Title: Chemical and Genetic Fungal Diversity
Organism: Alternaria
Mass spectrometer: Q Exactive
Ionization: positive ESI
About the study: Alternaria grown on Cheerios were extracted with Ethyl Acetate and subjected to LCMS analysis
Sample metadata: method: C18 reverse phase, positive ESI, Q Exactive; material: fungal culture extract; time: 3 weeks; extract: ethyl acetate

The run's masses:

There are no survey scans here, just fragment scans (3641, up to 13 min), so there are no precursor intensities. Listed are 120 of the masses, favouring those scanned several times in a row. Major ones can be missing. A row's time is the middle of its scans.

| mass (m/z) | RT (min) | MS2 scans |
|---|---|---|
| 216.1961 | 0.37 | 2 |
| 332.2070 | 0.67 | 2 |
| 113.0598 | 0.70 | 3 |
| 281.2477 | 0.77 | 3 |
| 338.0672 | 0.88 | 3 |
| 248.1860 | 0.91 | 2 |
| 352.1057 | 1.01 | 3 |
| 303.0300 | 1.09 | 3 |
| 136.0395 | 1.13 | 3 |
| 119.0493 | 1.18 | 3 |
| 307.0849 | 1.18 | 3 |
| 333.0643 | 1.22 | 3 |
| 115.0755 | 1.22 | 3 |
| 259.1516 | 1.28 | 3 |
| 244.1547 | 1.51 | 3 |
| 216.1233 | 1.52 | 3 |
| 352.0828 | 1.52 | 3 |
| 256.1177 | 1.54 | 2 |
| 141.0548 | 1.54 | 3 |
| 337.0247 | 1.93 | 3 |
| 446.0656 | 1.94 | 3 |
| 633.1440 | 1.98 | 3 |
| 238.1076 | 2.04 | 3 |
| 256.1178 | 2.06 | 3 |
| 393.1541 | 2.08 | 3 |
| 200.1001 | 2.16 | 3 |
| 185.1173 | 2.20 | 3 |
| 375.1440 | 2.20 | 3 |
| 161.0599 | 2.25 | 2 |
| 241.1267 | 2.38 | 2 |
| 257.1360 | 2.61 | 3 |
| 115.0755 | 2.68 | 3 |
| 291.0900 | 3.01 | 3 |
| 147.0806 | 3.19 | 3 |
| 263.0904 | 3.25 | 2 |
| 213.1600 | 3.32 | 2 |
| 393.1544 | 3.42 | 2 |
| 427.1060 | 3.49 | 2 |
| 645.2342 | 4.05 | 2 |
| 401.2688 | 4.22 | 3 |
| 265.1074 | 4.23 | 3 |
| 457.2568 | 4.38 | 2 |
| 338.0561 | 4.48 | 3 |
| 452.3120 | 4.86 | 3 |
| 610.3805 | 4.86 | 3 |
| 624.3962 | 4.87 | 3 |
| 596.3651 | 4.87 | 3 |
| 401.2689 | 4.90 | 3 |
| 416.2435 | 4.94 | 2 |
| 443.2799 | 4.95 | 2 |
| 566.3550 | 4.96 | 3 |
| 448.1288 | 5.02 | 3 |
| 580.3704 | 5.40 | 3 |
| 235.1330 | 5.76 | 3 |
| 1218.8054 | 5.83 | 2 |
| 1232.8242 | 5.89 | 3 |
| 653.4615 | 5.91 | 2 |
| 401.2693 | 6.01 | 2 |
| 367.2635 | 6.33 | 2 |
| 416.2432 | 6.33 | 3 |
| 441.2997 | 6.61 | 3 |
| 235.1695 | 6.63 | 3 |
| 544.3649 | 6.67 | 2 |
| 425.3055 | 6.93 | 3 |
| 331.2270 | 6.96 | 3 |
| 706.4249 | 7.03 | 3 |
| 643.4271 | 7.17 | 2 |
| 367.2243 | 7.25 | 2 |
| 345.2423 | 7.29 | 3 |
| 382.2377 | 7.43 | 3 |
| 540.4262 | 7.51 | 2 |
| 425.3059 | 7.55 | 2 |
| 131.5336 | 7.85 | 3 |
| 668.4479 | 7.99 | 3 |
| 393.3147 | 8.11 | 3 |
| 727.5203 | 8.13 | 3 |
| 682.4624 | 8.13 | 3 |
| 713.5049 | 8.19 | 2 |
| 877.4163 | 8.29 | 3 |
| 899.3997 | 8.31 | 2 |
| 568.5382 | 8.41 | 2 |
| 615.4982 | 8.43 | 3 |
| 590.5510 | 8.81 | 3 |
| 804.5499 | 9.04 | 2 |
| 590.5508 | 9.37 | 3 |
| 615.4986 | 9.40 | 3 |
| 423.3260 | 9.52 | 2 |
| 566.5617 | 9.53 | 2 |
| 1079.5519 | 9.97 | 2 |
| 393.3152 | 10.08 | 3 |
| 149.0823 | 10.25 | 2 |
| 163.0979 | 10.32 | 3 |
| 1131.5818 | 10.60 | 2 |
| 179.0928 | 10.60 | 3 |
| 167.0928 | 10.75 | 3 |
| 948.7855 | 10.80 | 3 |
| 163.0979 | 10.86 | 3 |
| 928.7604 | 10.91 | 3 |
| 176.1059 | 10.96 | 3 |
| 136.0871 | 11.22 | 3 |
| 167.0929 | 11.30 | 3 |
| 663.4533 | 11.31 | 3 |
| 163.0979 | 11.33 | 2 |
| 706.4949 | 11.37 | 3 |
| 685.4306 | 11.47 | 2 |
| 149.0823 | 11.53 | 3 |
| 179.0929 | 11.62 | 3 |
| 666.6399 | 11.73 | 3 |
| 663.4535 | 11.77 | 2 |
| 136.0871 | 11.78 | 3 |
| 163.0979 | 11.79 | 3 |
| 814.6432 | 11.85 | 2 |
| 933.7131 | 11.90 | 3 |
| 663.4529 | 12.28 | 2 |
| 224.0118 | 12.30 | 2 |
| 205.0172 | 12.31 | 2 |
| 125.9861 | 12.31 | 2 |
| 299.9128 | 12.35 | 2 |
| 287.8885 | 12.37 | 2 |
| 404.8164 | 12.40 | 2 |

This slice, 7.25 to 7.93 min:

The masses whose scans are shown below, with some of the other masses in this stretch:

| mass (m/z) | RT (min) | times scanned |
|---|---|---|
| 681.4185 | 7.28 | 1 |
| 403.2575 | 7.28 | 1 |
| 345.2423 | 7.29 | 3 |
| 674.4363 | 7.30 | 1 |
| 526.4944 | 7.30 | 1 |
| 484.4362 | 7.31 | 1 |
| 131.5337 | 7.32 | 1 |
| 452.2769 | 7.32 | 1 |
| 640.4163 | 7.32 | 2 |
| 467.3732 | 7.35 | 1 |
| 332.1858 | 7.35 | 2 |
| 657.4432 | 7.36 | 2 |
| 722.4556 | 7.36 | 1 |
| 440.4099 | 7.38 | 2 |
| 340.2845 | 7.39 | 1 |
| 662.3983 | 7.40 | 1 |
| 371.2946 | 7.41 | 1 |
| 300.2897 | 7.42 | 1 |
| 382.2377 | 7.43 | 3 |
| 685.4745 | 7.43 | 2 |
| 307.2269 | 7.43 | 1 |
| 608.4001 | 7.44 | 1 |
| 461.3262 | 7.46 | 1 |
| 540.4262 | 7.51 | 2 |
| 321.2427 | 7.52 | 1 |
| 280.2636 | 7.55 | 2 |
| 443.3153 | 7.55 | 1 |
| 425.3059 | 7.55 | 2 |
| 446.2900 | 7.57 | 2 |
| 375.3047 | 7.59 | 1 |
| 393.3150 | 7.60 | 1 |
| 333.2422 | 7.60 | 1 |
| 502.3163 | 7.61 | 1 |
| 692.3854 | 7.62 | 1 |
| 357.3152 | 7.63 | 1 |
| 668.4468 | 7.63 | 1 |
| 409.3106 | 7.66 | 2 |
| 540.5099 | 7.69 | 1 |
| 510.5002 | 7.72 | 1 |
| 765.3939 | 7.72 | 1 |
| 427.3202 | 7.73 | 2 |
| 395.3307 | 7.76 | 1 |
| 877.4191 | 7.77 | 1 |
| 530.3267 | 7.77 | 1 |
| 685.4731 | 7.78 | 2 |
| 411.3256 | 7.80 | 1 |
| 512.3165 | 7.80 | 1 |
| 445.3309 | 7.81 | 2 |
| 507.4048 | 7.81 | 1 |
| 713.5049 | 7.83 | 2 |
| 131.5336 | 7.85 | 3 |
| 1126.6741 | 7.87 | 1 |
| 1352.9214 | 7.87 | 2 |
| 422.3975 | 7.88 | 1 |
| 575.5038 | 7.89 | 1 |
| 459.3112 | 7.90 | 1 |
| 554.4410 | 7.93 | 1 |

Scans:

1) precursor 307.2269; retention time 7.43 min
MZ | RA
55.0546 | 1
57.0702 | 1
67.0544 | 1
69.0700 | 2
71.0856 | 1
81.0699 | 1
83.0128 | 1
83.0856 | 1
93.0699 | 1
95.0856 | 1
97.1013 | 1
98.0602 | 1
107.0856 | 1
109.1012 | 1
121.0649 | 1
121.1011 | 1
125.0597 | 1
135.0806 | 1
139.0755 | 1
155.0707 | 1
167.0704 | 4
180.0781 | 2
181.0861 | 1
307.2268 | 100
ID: The ion is C19H31O3+.
Peak formulas, by exact mass:
- 55.0546 C4H7+
- 57.0702 C4H9+
- 67.0544 C5H7+
- 69.0700 C5H9+
- 71.0856 C5H11+
- 81.0699 C6H9+
- 83.0128 C4H3O2+
- 83.0856 C6H11+
- 93.0699 C7H9+
- 95.0856 C7H11+
- 97.1013 C7H13+
- 107.0856 C8H11+
- 109.1012 C8H13+
- 121.0649 C8H9O+
- 121.1011 C9H13+
- 125.0597 C7H9O2+
- 135.0806 C9H11O+
- 139.0755 C8H11O2+
- 155.0707 C8H11O3+
- 167.0704 C9H11O3+
- 180.0781 C10H12O3+•
- 181.0861 C10H13O3+
- 307.2268 C19H31O3+ (precursor)

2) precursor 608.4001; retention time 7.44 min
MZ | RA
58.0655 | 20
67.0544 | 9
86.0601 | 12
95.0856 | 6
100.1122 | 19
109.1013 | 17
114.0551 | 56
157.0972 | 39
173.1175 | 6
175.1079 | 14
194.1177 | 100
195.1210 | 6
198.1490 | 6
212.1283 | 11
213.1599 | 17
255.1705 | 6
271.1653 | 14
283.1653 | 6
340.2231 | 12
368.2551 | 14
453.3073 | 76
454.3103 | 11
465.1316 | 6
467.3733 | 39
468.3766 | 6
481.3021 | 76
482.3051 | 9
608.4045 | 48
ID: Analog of 3-L-Valinedestruxin B (CCC(C)C1NC(=O)C2CCCN2C(=O)C(CC(C)C)OC(=O)CCNC(=O)C(C)N(C)C(=O)C(C(C)C)NC1=O); mass difference +28.0313, +C2H4. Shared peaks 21, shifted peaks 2. Likely C31H53N5O7, observed as [M+H]+. Treat the relationship as a lead only.
Peak formulas, by exact mass:
- 58.0655 C3H8N+
- 86.0601 C4H8NO+
- 114.0551 C5H8NO2+
- 157.0972 C7H13N2O2+
- 175.1079 C7H15N2O3+
- 194.1177 C11H16NO2+
- 212.1283 C11H18NO3+
- 213.1599 C11H21N2O2+
- 255.1705 C13H23N2O3+
- 271.1653 C13H23N2O4+
- 283.1653 C14H23N2O4+
- 340.2231 C17H30N3O4+
- 368.2551 C19H34N3O4+
- 453.3073 C23H41N4O5+
- 481.3021 C24H41N4O6+
- 608.4045 C31H54N5O7+ (precursor)

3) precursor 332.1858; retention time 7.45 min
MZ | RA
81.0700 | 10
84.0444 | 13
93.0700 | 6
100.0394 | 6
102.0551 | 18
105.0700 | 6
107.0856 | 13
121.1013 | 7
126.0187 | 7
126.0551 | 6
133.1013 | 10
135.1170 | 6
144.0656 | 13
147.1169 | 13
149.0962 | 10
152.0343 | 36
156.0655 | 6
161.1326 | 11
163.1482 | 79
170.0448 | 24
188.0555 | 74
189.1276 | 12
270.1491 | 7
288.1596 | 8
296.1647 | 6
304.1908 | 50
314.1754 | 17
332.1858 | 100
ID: The ion is C19H26NO4+.
Peak formulas, by exact mass:
- 81.0700 C6H9+
- 84.0444 C4H6NO+
- 93.0700 C7H9+
- 100.0394 C4H6NO2+
- 102.0551 C4H8NO2+
- 105.0700 C8H9+
- 107.0856 C8H11+
- 121.1013 C9H13+
- 126.0187 C5H4NO3+
- 126.0551 C6H8NO2+
- 133.1013 C10H13+
- 135.1170 C10H15+
- 144.0656 C6H10NO3+
- 147.1169 C11H15+
- 149.0962 C10H13O+
- 152.0343 C7H6NO3+
- 156.0655 C7H10NO3+
- 161.1326 C12H17+
- 163.1482 C12H19+
- 170.0448 C7H8NO4+
- 189.1276 C13H17O+
- 270.1491 C17H20NO2+ (loss of C2H6O2)
- 288.1596 C17H22NO3+ (loss of C2H4O)
- 296.1647 C19H22NO2+ (loss of 2 H2O)
- 304.1908 C18H26NO3+ (loss of CO)
- 314.1754 C19H24NO3+ (loss of H2O)
- 332.1858 C19H26NO4+ (precursor)

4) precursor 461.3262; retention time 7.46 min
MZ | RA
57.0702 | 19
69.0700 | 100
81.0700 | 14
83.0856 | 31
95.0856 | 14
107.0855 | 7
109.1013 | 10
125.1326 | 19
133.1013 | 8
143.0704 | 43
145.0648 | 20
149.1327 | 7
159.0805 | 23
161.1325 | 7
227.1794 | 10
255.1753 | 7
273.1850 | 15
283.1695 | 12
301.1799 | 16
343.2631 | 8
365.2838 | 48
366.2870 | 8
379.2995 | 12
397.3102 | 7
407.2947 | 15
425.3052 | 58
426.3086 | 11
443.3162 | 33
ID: The ion is C28H45O5+.
Peak formulas, by exact mass:
- 57.0702 C4H9+
- 69.0700 C5H9+
- 81.0700 C6H9+
- 83.0856 C6H11+
- 95.0856 C7H11+
- 107.0855 C8H11+
- 109.1013 C8H13+
- 125.1326 C9H17+
- 133.1013 C10H13+
- 143.0704 C7H11O3+
- 145.0648 C10H9O+
- 149.1327 C11H17+
- 159.0805 C11H11O+
- 161.1325 C12H17+
- 227.1794 C17H23+
- 255.1753 C18H23O+
- 273.1850 C18H25O2+
- 301.1799 C19H25O3+
- 343.2631 C23H35O2+
- 365.2838 C26H37O+
- 379.2995 C27H39O+
- 397.3102 C27H41O2+ (loss of CH2O2 + H2O)
- 407.2947 C28H39O2+ (loss of 3 H2O)
- 425.3052 C28H41O3+ (loss of 2 H2O)
- 443.3162 C28H43O4+ (loss of H2O)

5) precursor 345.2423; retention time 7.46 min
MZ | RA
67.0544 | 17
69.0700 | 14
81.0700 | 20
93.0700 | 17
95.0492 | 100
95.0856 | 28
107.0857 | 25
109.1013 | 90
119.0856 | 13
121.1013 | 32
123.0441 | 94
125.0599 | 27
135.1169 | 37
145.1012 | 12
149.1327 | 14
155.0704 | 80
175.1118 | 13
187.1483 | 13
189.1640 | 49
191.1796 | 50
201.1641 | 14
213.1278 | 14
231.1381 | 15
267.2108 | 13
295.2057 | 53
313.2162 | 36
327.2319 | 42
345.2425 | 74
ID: The ion is C22H33O3+. Likely class: Prenol lipids.
Peak formulas, by exact mass:
- 67.0544 C5H7+
- 69.0700 C5H9+
- 81.0700 C6H9+
- 93.0700 C7H9+
- 95.0492 C6H7O+
- 95.0856 C7H11+
- 107.0857 C8H11+
- 109.1013 C8H13+
- 119.0856 C9H11+
- 121.1013 C9H13+
- 123.0441 C7H7O2+
- 125.0599 C7H9O2+
- 135.1169 C10H15+
- 145.1012 C11H13+
- 149.1327 C11H17+
- 155.0704 C8H11O3+
- 175.1118 C12H15O+
- 187.1483 C14H19+
- 189.1640 C14H21+
- 191.1796 C14H23+
- 201.1641 C15H21+
- 213.1278 C15H17O+
- 231.1381 C15H19O2+
- 267.2108 C20H27+ (loss of C2H6O3)
- 295.2057 C21H27O+
- 313.2162 C21H29O2+ (loss of CH4O)
- 327.2319 C22H31O2+ (loss of H2O)
- 345.2425 C22H33O3+ (precursor)

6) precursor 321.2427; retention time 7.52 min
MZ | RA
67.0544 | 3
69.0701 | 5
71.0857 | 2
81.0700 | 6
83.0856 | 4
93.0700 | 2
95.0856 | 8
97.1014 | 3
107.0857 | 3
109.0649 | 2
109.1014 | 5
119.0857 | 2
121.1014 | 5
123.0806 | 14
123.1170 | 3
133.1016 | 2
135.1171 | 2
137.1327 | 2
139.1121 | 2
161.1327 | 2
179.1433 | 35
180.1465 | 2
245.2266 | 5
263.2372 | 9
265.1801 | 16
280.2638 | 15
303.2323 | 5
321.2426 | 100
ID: The ion is C20H33O3+.
Peak formulas, by exact mass:
- 67.0544 C5H7+
- 69.0701 C5H9+
- 71.0857 C5H11+
- 81.0700 C6H9+
- 83.0856 C6H11+
- 93.0700 C7H9+
- 95.0856 C7H11+
- 97.1014 C7H13+
- 107.0857 C8H11+
- 109.0649 C7H9O+
- 109.1014 C8H13+
- 119.0857 C9H11+
- 121.1014 C9H13+
- 123.0806 C8H11O+
- 123.1170 C9H15+
- 133.1016 C10H13+
- 135.1171 C10H15+
- 137.1327 C10H17+
- 139.1121 C9H15O+
- 161.1327 C12H17+
- 179.1433 C12H19O+
- 245.2266 C18H29+ (loss of C2H4O3)
- 263.2372 C18H31O+ (loss of C2H2O2)
- 265.1801 C16H25O3+ (loss of C4H8)
- 303.2323 C20H31O2+ (loss of H2O)
- 321.2426 C20H33O3+ (precursor)

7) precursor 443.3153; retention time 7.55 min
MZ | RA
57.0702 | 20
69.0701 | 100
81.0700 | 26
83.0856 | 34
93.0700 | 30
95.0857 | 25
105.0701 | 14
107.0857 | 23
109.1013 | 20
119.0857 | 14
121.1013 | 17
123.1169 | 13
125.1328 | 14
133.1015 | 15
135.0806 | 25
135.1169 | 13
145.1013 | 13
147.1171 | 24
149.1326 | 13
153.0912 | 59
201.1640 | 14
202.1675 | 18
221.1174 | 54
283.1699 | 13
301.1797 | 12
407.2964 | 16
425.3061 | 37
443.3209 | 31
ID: Best ion formula, uncertain: C28H43O4+.
Peak formulas, by exact mass:
- 57.0702 C4H9+
- 69.0701 C5H9+
- 81.0700 C6H9+
- 83.0856 C6H11+
- 93.0700 C7H9+
- 95.0857 C7H11+
- 105.0701 C8H9+
- 107.0857 C8H11+
- 109.1013 C8H13+
- 119.0857 C9H11+
- 121.1013 C9H13+
- 123.1169 C9H15+
- 125.1328 C9H17+
- 133.1015 C10H13+
- 135.0806 C9H11O+
- 135.1169 C10H15+
- 145.1013 C11H13+
- 147.1171 C11H15+
- 149.1326 C11H17+
- 153.0912 C9H13O2+
- 201.1640 C15H21+
- 221.1174 C13H17O3+
- 283.1699 C19H23O2+
- 301.1797 C19H25O3+
- 407.2964 C28H39O2+ (loss of 2 H2O)
- 425.3061 C28H41O3+ (loss of H2O)
- 443.3209 C28H43O4+ (precursor)

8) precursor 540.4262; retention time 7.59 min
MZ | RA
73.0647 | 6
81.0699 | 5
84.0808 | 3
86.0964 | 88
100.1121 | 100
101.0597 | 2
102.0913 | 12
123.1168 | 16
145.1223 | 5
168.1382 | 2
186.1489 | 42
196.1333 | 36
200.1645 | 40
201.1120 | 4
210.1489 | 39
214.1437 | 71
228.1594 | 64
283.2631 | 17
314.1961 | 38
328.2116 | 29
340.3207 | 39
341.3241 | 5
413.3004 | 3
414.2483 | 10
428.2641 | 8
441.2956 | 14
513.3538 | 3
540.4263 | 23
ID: Best ion formula, uncertain: C31H58NO6+.
Peak formulas, by exact mass:
- 73.0647 C4H9O+
- 81.0699 C6H9+
- 86.0964 C5H12N+
- 100.1121 C6H14N+
- 102.0913 C5H12NO+
- 123.1168 C9H15+
- 145.1223 C8H17O2+
- 186.1489 C10H20NO2+
- 196.1333 C11H18NO2+
- 200.1645 C11H22NO2+
- 210.1489 C12H20NO2+
- 214.1437 C11H20NO3+
- 228.1594 C12H22NO3+
- 283.2631 C18H35O2+
- 314.1961 C16H28NO5+
- 328.2116 C17H30NO5+
- 340.3207 C21H42NO2+
- 540.4263 C31H58NO6+ (precursor)

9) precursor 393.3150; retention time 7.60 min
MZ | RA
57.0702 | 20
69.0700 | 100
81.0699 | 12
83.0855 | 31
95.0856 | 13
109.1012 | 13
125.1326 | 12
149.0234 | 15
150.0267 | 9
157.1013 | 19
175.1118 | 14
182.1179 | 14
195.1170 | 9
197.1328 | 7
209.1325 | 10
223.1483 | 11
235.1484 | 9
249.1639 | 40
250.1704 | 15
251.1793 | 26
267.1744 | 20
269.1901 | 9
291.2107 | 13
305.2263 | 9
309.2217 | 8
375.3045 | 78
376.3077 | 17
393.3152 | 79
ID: The ion is C28H41O+. Likely class: Steroids and steroid derivatives.
Peak formulas, by exact mass:
- 57.0702 C4H9+
- 69.0700 C5H9+
- 81.0699 C6H9+
- 83.0855 C6H11+
- 95.0856 C7H11+
- 109.1012 C8H13+
- 125.1326 C9H17+
- 157.1013 C12H13+
- 175.1118 C12H15O+
- 195.1170 C15H15+
- 197.1328 C15H17+
- 209.1325 C16H17+
- 223.1483 C17H19+
- 235.1484 C18H19+
- 249.1639 C19H21+
- 251.1793 C19H23+
- 267.1744 C19H23O+
- 269.1901 C19H25O+
- 291.2107 C22H27+
- 305.2263 C23H29+ (loss of C5H12O)
- 309.2217 C22H29O+ (loss of C6H12)
- 375.3045 C28H39+ (loss of H2O)
- 393.3152 C28H41O+ (precursor)

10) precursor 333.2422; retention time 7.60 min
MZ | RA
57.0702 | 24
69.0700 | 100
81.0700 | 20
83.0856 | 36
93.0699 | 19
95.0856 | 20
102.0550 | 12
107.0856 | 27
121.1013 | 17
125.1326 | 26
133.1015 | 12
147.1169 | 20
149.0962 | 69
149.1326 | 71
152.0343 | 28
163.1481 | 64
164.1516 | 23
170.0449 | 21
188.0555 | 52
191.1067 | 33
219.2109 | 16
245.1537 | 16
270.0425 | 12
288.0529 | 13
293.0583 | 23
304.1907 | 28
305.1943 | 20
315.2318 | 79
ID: The ion is C21H33O3+. Likely class: Prenol lipids.
Peak formulas, by exact mass:
- 57.0702 C4H9+
- 69.0700 C5H9+
- 81.0700 C6H9+
- 83.0856 C6H11+
- 93.0699 C7H9+
- 95.0856 C7H11+
- 107.0856 C8H11+
- 121.1013 C9H13+
- 125.1326 C9H17+
- 133.1015 C10H13+
- 147.1169 C11H15+
- 149.0962 C10H13O+
- 149.1326 C11H17+
- 163.1481 C12H19+
- 191.1067 C12H15O2+
- 219.2109 C16H27+
- 245.1537 C16H21O2+ (loss of C5H12O)
- 315.2318 C21H31O2+ (loss of H2O)

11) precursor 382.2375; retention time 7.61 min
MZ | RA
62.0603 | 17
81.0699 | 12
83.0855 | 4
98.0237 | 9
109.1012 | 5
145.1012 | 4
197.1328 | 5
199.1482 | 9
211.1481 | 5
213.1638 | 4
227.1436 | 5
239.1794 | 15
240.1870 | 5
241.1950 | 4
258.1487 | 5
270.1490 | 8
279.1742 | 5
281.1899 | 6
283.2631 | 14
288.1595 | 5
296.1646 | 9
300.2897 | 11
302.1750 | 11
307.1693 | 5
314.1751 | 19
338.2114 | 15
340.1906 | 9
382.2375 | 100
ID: The ion is C24H32NO3+.
Peak formulas, by exact mass:
- 62.0603 C2H8NO+
- 81.0699 C6H9+
- 83.0855 C6H11+
- 98.0237 C4H4NO2+
- 109.1012 C8H13+
- 145.1012 C11H13+
- 197.1328 C15H17+
- 199.1482 C15H19+
- 211.1481 C16H19+
- 213.1638 C16H21+
- 227.1436 C16H19O+
- 239.1794 C18H23+
- 240.1870 C18H24+•
- 241.1950 C18H25+
- 258.1487 C16H20NO2+
- 270.1490 C17H20NO2+
- 279.1742 C20H23O+
- 281.1899 C20H25O+
- 288.1595 C17H22NO3+ (loss of C7H10)
- 296.1646 C19H22NO2+ (loss of C5H10O)
- 302.1750 C18H24NO3+ (loss of C6H8)
- 307.1693 C21H23O2+ (loss of C3H9NO)
- 314.1751 C19H24NO3+ (loss of C5H8)
- 338.2114 C22H28NO2+ (loss of C2H4O)
- 340.1906 C21H26NO3+ (loss of C3H6)
- 382.2375 C24H32NO3+ (precursor)

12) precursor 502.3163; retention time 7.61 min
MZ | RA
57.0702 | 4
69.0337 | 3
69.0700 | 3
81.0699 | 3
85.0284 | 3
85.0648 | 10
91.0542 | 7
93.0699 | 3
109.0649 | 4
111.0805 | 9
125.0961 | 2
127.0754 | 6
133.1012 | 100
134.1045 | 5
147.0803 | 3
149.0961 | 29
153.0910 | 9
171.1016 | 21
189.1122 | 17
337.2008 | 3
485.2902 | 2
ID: [M+NH4]+ of C29H40O6; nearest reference C(C)Cc1ccc(C2OC(CCC)C3OC(c4ccc(CCC)cc4)OC(C(O)CO)C3O2)cc1, or a close isomer. (Benzenoids > Benzene and substituted derivatives).
Peak formulas, by exact mass:
- 85.0648 C5H9O+
- 91.0542 C7H7+
- 109.0649 C7H9O+
- 133.1012 C10H13+
- 147.0803 C10H11O+
- 149.0961 C10H13O+
- 153.0910 C9H13O2+
- 171.1016 C9H15O3+
- 189.1122 C9H17O4+
- 485.2902 C29H41O6+ (loss of NH3)

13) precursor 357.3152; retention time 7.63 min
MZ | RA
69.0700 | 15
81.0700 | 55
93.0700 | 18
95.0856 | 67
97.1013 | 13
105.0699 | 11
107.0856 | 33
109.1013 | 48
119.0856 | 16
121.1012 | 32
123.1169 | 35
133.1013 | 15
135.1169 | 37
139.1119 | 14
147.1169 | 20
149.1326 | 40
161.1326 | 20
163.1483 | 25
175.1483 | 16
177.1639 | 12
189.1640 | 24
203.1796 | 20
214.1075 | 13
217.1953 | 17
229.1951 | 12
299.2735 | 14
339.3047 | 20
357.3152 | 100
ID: The ion is C25H41O+.
Peak formulas, by exact mass:
- 69.0700 C5H9+
- 81.0700 C6H9+
- 93.0700 C7H9+
- 95.0856 C7H11+
- 97.1013 C7H13+
- 105.0699 C8H9+
- 107.0856 C8H11+
- 109.1013 C8H13+
- 119.0856 C9H11+
- 121.1012 C9H13+
- 123.1169 C9H15+
- 133.1013 C10H13+
- 135.1169 C10H15+
- 139.1119 C9H15O+
- 147.1169 C11H15+
- 149.1326 C11H17+
- 161.1326 C12H17+
- 163.1483 C12H19+
- 175.1483 C13H19+
- 177.1639 C13H21+
- 189.1640 C14H21+
- 203.1796 C15H23+
- 217.1953 C16H25+
- 229.1951 C17H25+
- 299.2735 C22H35+ (loss of C3H6O)
- 339.3047 C25H39+ (loss of H2O)
- 357.3152 C25H41O+ (precursor)

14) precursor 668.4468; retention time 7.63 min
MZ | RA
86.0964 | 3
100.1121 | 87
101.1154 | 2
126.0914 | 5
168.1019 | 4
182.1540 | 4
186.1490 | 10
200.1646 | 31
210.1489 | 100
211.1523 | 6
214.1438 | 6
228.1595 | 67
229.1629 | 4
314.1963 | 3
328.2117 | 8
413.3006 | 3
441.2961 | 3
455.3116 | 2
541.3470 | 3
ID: The ion is C35H62N3O9+. Likely class: Peptidomimetics.
Peak formulas, by exact mass:
- 100.1121 C6H14N+
- 126.0914 C7H12NO+
- 168.1019 C9H14NO2+
- 186.1490 C10H20NO2+
- 200.1646 C11H22NO2+
- 210.1489 C12H20NO2+
- 214.1438 C11H20NO3+
- 228.1595 C12H22NO3+
- 328.2117 C17H30NO5+

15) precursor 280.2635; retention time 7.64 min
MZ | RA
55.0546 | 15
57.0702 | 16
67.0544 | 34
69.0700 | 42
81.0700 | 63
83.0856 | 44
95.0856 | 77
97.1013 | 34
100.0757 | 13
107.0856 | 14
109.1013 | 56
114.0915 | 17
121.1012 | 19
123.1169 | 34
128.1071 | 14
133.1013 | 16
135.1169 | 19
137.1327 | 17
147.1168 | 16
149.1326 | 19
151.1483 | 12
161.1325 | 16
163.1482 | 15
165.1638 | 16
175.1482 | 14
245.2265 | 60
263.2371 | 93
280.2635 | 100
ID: The ion is C18H34NO+. Likely class: Fatty Acyls. May be an in-source fragment.
Peak formulas, by exact mass:
- 55.0546 C4H7+
- 57.0702 C4H9+
- 67.0544 C5H7+
- 69.0700 C5H9+
- 81.0700 C6H9+
- 83.0856 C6H11+
- 95.0856 C7H11+
- 97.1013 C7H13+
- 100.0757 C5H10NO+
- 107.0856 C8H11+
- 109.1013 C8H13+
- 114.0915 C6H12NO+
- 121.1012 C9H13+
- 123.1169 C9H15+
- 128.1071 C7H14NO+
- 133.1013 C10H13+
- 135.1169 C10H15+
- 137.1327 C10H17+
- 147.1168 C11H15+
- 149.1326 C11H17+
- 151.1483 C11H19+
- 163.1482 C12H19+
- 165.1638 C12H21+
- 245.2265 C18H29+ (loss of H2O + NH3)
- 263.2371 C18H31O+ (loss of NH3)
- 280.2635 C18H34NO+ (precursor)

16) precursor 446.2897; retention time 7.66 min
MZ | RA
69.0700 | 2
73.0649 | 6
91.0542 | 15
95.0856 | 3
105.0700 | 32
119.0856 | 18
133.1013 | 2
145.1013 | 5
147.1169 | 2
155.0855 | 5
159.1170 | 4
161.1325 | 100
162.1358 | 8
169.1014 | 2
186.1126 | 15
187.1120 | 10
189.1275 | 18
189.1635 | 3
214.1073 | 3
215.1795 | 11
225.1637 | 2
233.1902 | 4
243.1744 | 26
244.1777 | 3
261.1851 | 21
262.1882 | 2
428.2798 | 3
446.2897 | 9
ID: The ion is C26H40NO5+.
Peak formulas, by exact mass:
- 73.0649 C4H9O+
- 91.0542 C7H7+
- 105.0700 C8H9+
- 119.0856 C9H11+
- 145.1013 C11H13+
- 155.0855 C12H11+
- 159.1170 C12H15+
- 161.1325 C12H17+
- 186.1126 C9H16NO3+
- 187.1120 C13H15O+
- 189.1275 C13H17O+
- 215.1795 C16H23+
- 243.1744 C17H23O+
- 261.1851 C17H25O2+
- 446.2897 C26H40NO5+ (precursor)

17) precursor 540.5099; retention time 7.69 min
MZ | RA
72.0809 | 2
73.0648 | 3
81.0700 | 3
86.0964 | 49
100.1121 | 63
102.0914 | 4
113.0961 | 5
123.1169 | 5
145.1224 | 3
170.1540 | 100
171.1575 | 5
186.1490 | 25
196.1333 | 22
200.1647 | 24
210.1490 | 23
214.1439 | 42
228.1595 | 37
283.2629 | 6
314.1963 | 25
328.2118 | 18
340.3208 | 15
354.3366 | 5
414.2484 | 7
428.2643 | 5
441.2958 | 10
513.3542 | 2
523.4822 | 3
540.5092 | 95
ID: Formula only (level 4): C32H65N3O3, [M+H]+.
Peak formulas, by exact mass:
- 86.0964 C5H12N+
- 100.1121 C6H14N+
- 102.0914 C5H12NO+
- 113.0961 C7H13O+
- 123.1169 C9H15+
- 170.1540 C10H20NO+
- 186.1490 C10H20NO2+
- 196.1333 C11H18NO2+
- 200.1647 C11H22NO2+
- 210.1490 C12H20NO2+
- 214.1439 C11H20NO3+
- 228.1595 C12H22NO3+
- 283.2629 C18H35O2+
- 340.3208 C21H42NO2+
- 354.3366 C22H44NO2+
- 540.5092 C32H66N3O3+ (precursor)

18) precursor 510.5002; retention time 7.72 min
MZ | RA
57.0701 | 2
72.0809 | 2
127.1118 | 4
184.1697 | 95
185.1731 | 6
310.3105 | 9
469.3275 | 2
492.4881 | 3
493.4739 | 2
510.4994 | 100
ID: C31H64N3O2+; most likely C31H63N3O2 as [M+H]+. No structure assigned.
Peak formulas, by exact mass:
- 184.1697 C11H22NO+
- 310.3105 C20H40NO+
- 510.4994 C31H64N3O2+ (precursor)
Ranked candidates for C31H63N3O2 [M+H]+:
- 0.20 CCCCCCCCCCCCCCCC(=O)NCCCCNCCCNC(=O)CCCCCCC (in silico)
- 0.80 not listed

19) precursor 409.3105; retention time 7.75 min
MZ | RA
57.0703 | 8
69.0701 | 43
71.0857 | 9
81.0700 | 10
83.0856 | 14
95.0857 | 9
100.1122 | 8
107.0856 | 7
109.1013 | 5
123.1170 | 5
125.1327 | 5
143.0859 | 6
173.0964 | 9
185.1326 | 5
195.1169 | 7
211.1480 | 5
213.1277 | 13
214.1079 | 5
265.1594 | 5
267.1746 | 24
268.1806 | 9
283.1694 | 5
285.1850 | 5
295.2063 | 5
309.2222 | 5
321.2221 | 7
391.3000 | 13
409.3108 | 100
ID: Best ion formula, uncertain: C28H41O2+.
Peak formulas, by exact mass:
- 57.0703 C4H9+
- 69.0701 C5H9+
- 71.0857 C5H11+
- 81.0700 C6H9+
- 83.0856 C6H11+
- 95.0857 C7H11+
- 107.0856 C8H11+
- 109.1013 C8H13+
- 123.1170 C9H15+
- 125.1327 C9H17+
- 143.0859 C11H11+
- 173.0964 C12H13O+
- 185.1326 C14H17+
- 195.1169 C15H15+
- 211.1480 C16H19+
- 213.1277 C15H17O+
- 265.1594 C19H21O+
- 267.1746 C19H23O+
- 283.1694 C19H23O2+
- 285.1850 C19H25O2+
- 295.2063 C21H27O+
- 309.2222 C22H29O+
- 321.2221 C23H29O+ (loss of C5H12O)
- 391.3000 C28H39O+ (loss of H2O)
- 409.3108 C28H41O2+ (precursor)

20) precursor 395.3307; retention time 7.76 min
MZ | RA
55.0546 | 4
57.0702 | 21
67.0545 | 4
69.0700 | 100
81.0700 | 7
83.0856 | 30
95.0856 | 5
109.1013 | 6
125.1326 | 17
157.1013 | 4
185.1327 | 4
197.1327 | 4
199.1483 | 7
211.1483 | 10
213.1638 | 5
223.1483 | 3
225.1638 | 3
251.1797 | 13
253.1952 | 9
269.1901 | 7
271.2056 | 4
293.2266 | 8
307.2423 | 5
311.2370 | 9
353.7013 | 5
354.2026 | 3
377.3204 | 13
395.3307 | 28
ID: The ion is C28H43O+. Likely class: Steroids and steroid derivatives.
Peak formulas, by exact mass:
- 57.0702 C4H9+
- 69.0700 C5H9+
- 81.0700 C6H9+
- 83.0856 C6H11+
- 95.0856 C7H11+
- 109.1013 C8H13+
- 125.1326 C9H17+
- 185.1327 C14H17+
- 199.1483 C15H19+
- 211.1483 C16H19+
- 213.1638 C16H21+
- 251.1797 C19H23+
- 253.1952 C19H25+
- 269.1901 C19H25O+
- 293.2266 C22H29+
- 307.2423 C23H31+ (loss of C5H12O)
- 311.2370 C22H31O+ (loss of C6H12)
- 377.3204 C28H41+ (loss of H2O)
- 395.3307 C28H43O+ (precursor)

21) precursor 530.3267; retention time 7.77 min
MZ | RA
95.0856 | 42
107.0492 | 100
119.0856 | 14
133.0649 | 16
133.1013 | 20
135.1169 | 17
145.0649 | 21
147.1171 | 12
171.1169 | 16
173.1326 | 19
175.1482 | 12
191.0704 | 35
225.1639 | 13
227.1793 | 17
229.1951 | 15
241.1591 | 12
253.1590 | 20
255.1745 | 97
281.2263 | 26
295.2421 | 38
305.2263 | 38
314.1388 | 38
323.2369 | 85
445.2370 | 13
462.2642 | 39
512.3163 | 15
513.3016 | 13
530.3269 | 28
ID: The ion is C34H44NO4+.
Peak formulas, by exact mass:
- 95.0856 C7H11+
- 107.0492 C7H7O+
- 119.0856 C9H11+
- 133.0649 C9H9O+
- 133.1013 C10H13+
- 135.1169 C10H15+
- 145.0649 C10H9O+
- 147.1171 C11H15+
- 171.1169 C13H15+
- 173.1326 C13H17+
- 175.1482 C13H19+
- 191.0704 C11H11O3+
- 225.1639 C17H21+
- 227.1793 C17H23+
- 229.1951 C17H25+
- 241.1591 C17H21O+
- 253.1590 C18H21O+
- 255.1745 C18H23O+
- 281.2263 C21H29+
- 295.2421 C22H31+
- 305.2263 C23H29+
- 314.1388 C18H20NO4+
- 323.2369 C23H31O+
- 445.2370 C29H33O4+ (loss of C5H11N)
- 462.2642 C29H36NO4+ (loss of C5H8)
- 512.3163 C34H42NO3+ (loss of H2O)
- 513.3016 C34H41O4+ (loss of NH3)
- 530.3269 C34H44NO4+ (precursor)

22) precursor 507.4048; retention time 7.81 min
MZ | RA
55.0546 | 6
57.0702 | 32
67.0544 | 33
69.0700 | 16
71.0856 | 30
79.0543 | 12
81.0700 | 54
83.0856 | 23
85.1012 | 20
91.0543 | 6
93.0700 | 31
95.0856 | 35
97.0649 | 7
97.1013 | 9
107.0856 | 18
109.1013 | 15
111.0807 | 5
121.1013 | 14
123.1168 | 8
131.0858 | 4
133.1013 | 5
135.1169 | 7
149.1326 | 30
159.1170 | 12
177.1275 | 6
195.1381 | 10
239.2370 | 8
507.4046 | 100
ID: Best ion formula, uncertain: C31H55O5+.
Peak formulas, by exact mass:
- 55.0546 C4H7+
- 57.0702 C4H9+
- 67.0544 C5H7+
- 69.0700 C5H9+
- 71.0856 C5H11+
- 79.0543 C6H7+
- 81.0700 C6H9+
- 83.0856 C6H11+
- 85.1012 C6H13+
- 91.0543 C7H7+
- 93.0700 C7H9+
- 95.0856 C7H11+
- 97.0649 C6H9O+
- 97.1013 C7H13+
- 107.0856 C8H11+
- 109.1013 C8H13+
- 111.0807 C7H11O+
- 121.1013 C9H13+
- 123.1168 C9H15+
- 131.0858 C10H11+
- 133.1013 C10H13+
- 135.1169 C10H15+
- 149.1326 C11H17+
- 159.1170 C12H15+
- 177.1275 C12H17O+
- 195.1381 C12H19O2+
- 239.2370 C16H31O+
- 507.4046 C31H55O5+ (precursor)

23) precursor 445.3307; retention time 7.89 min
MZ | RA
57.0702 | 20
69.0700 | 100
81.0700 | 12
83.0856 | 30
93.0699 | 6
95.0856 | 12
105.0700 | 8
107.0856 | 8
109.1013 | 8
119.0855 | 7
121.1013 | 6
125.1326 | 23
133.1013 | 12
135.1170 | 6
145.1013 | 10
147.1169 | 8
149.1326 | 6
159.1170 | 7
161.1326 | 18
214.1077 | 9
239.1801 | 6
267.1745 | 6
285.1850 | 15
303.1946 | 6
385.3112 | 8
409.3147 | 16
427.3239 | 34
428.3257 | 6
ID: The ion is C28H45O4+.
Peak formulas, by exact mass:
- 57.0702 C4H9+
- 69.0700 C5H9+
- 81.0700 C6H9+
- 83.0856 C6H11+
- 93.0699 C7H9+
- 95.0856 C7H11+
- 105.0700 C8H9+
- 107.0856 C8H11+
- 109.1013 C8H13+
- 119.0855 C9H11+
- 121.1013 C9H13+
- 125.1326 C9H17+
- 133.1013 C10H13+
- 135.1170 C10H15+
- 145.1013 C11H13+
- 147.1169 C11H15+
- 149.1326 C11H17+
- 159.1170 C12H15+
- 161.1326 C12H17+
- 239.1801 C18H23+
- 285.1850 C19H25O2+
- 303.1946 C19H27O3+
- 385.3112 C26H41O2+ (loss of C2H4O2)
Ranked candidates for C28H44O4 [M+H]+:
- 0.08 CC(C)C(C)C=CC(C)C1CCC2C1(C)CCC1C23OOC2(CC(O)CCC12C)C1OC13
- 0.03 CC(C)C(C)C=CC(C)C1CCC2C1(C)CCC1C23OOC2(C=C3O)CC(O)CCC12C
- 0.89 not listed

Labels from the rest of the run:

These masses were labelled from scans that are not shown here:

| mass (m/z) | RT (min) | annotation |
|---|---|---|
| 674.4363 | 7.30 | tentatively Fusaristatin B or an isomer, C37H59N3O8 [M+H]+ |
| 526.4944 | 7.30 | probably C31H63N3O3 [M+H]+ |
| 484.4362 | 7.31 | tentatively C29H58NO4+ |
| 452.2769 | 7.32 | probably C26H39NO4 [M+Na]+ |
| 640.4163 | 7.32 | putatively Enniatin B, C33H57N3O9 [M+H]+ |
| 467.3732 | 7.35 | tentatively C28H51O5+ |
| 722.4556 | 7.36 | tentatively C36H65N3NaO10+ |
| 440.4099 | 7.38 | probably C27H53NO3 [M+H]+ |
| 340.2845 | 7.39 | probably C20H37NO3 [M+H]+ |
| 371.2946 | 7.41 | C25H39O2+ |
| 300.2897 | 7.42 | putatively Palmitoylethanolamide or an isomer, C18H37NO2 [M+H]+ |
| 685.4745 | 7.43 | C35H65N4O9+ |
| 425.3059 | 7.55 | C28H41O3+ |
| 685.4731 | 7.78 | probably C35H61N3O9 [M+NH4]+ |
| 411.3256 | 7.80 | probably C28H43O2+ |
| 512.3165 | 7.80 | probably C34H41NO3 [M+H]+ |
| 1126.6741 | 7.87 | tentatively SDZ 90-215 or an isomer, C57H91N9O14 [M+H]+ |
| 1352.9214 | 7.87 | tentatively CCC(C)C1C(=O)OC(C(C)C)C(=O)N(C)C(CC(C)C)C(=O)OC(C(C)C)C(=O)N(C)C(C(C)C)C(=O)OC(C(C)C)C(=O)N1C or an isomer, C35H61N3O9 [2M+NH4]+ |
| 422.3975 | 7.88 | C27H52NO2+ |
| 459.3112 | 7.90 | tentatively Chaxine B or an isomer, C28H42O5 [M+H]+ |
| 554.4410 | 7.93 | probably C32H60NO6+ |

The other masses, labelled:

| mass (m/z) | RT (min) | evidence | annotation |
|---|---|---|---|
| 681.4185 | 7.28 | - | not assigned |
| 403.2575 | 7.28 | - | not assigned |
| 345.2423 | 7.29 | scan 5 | C22H33O3+ |
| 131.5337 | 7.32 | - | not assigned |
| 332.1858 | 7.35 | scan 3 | C19H26NO4+ |
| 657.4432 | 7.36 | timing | probably [M+NH4]+ of the molecule that gives 640.4163 (putatively Enniatin B) |
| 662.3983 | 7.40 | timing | probably [M+Na]+ of the molecule that gives 640.4163 (putatively Enniatin B) |
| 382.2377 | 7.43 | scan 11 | C24H32NO3+ |
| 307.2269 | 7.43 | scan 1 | C19H31O3+ |
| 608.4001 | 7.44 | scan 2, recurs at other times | probably C31H53N5O7 [M+H]+ (perhaps background, or a peak's tail) |
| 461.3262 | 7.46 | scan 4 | C28H45O5+ |
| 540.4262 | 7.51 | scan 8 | tentatively C31H58NO6+ |
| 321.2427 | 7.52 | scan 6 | C20H33O3+ |
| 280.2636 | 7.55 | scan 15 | C18H34NO+ |
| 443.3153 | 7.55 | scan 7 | tentatively C28H43O4+ |
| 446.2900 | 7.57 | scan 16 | C26H40NO5+ |
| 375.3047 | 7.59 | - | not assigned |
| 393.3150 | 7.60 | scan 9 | C28H41O+ |
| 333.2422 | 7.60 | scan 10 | C21H33O3+ |
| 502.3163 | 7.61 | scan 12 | tentatively CCCc1ccc(C2OC(C(O)CO)C3OC(c4ccc(CCC)cc4)OC(CCC)C3O2)cc1 or an isomer, C29H40O6 [M+NH4]+ |
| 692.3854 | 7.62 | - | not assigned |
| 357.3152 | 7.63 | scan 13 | C25H41O+ |
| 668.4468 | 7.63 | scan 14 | C35H62N3O9+ |
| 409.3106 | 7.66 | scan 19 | tentatively C28H41O2+ |
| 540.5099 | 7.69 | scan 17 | probably C32H65N3O3 [M+H]+ |
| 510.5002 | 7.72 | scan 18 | probably C31H63N3O2 [M+H]+ |
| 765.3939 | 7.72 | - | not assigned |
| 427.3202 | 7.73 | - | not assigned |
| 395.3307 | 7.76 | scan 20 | C28H43O+ |
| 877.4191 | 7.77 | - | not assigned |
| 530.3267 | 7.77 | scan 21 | C34H44NO4+ |
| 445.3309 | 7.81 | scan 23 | C28H45O4+ |
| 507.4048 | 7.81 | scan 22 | tentatively C31H55O5+ |
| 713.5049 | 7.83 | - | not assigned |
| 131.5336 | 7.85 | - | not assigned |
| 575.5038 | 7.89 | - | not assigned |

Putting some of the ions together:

- At 7.32 min, 3 masses probably come from one molecule, putatively Enniatin B (C33H57N3O9): 640.4163 [M+H]+, 662.3983 [M+Na]+ and 657.4432 [M+NH4]+.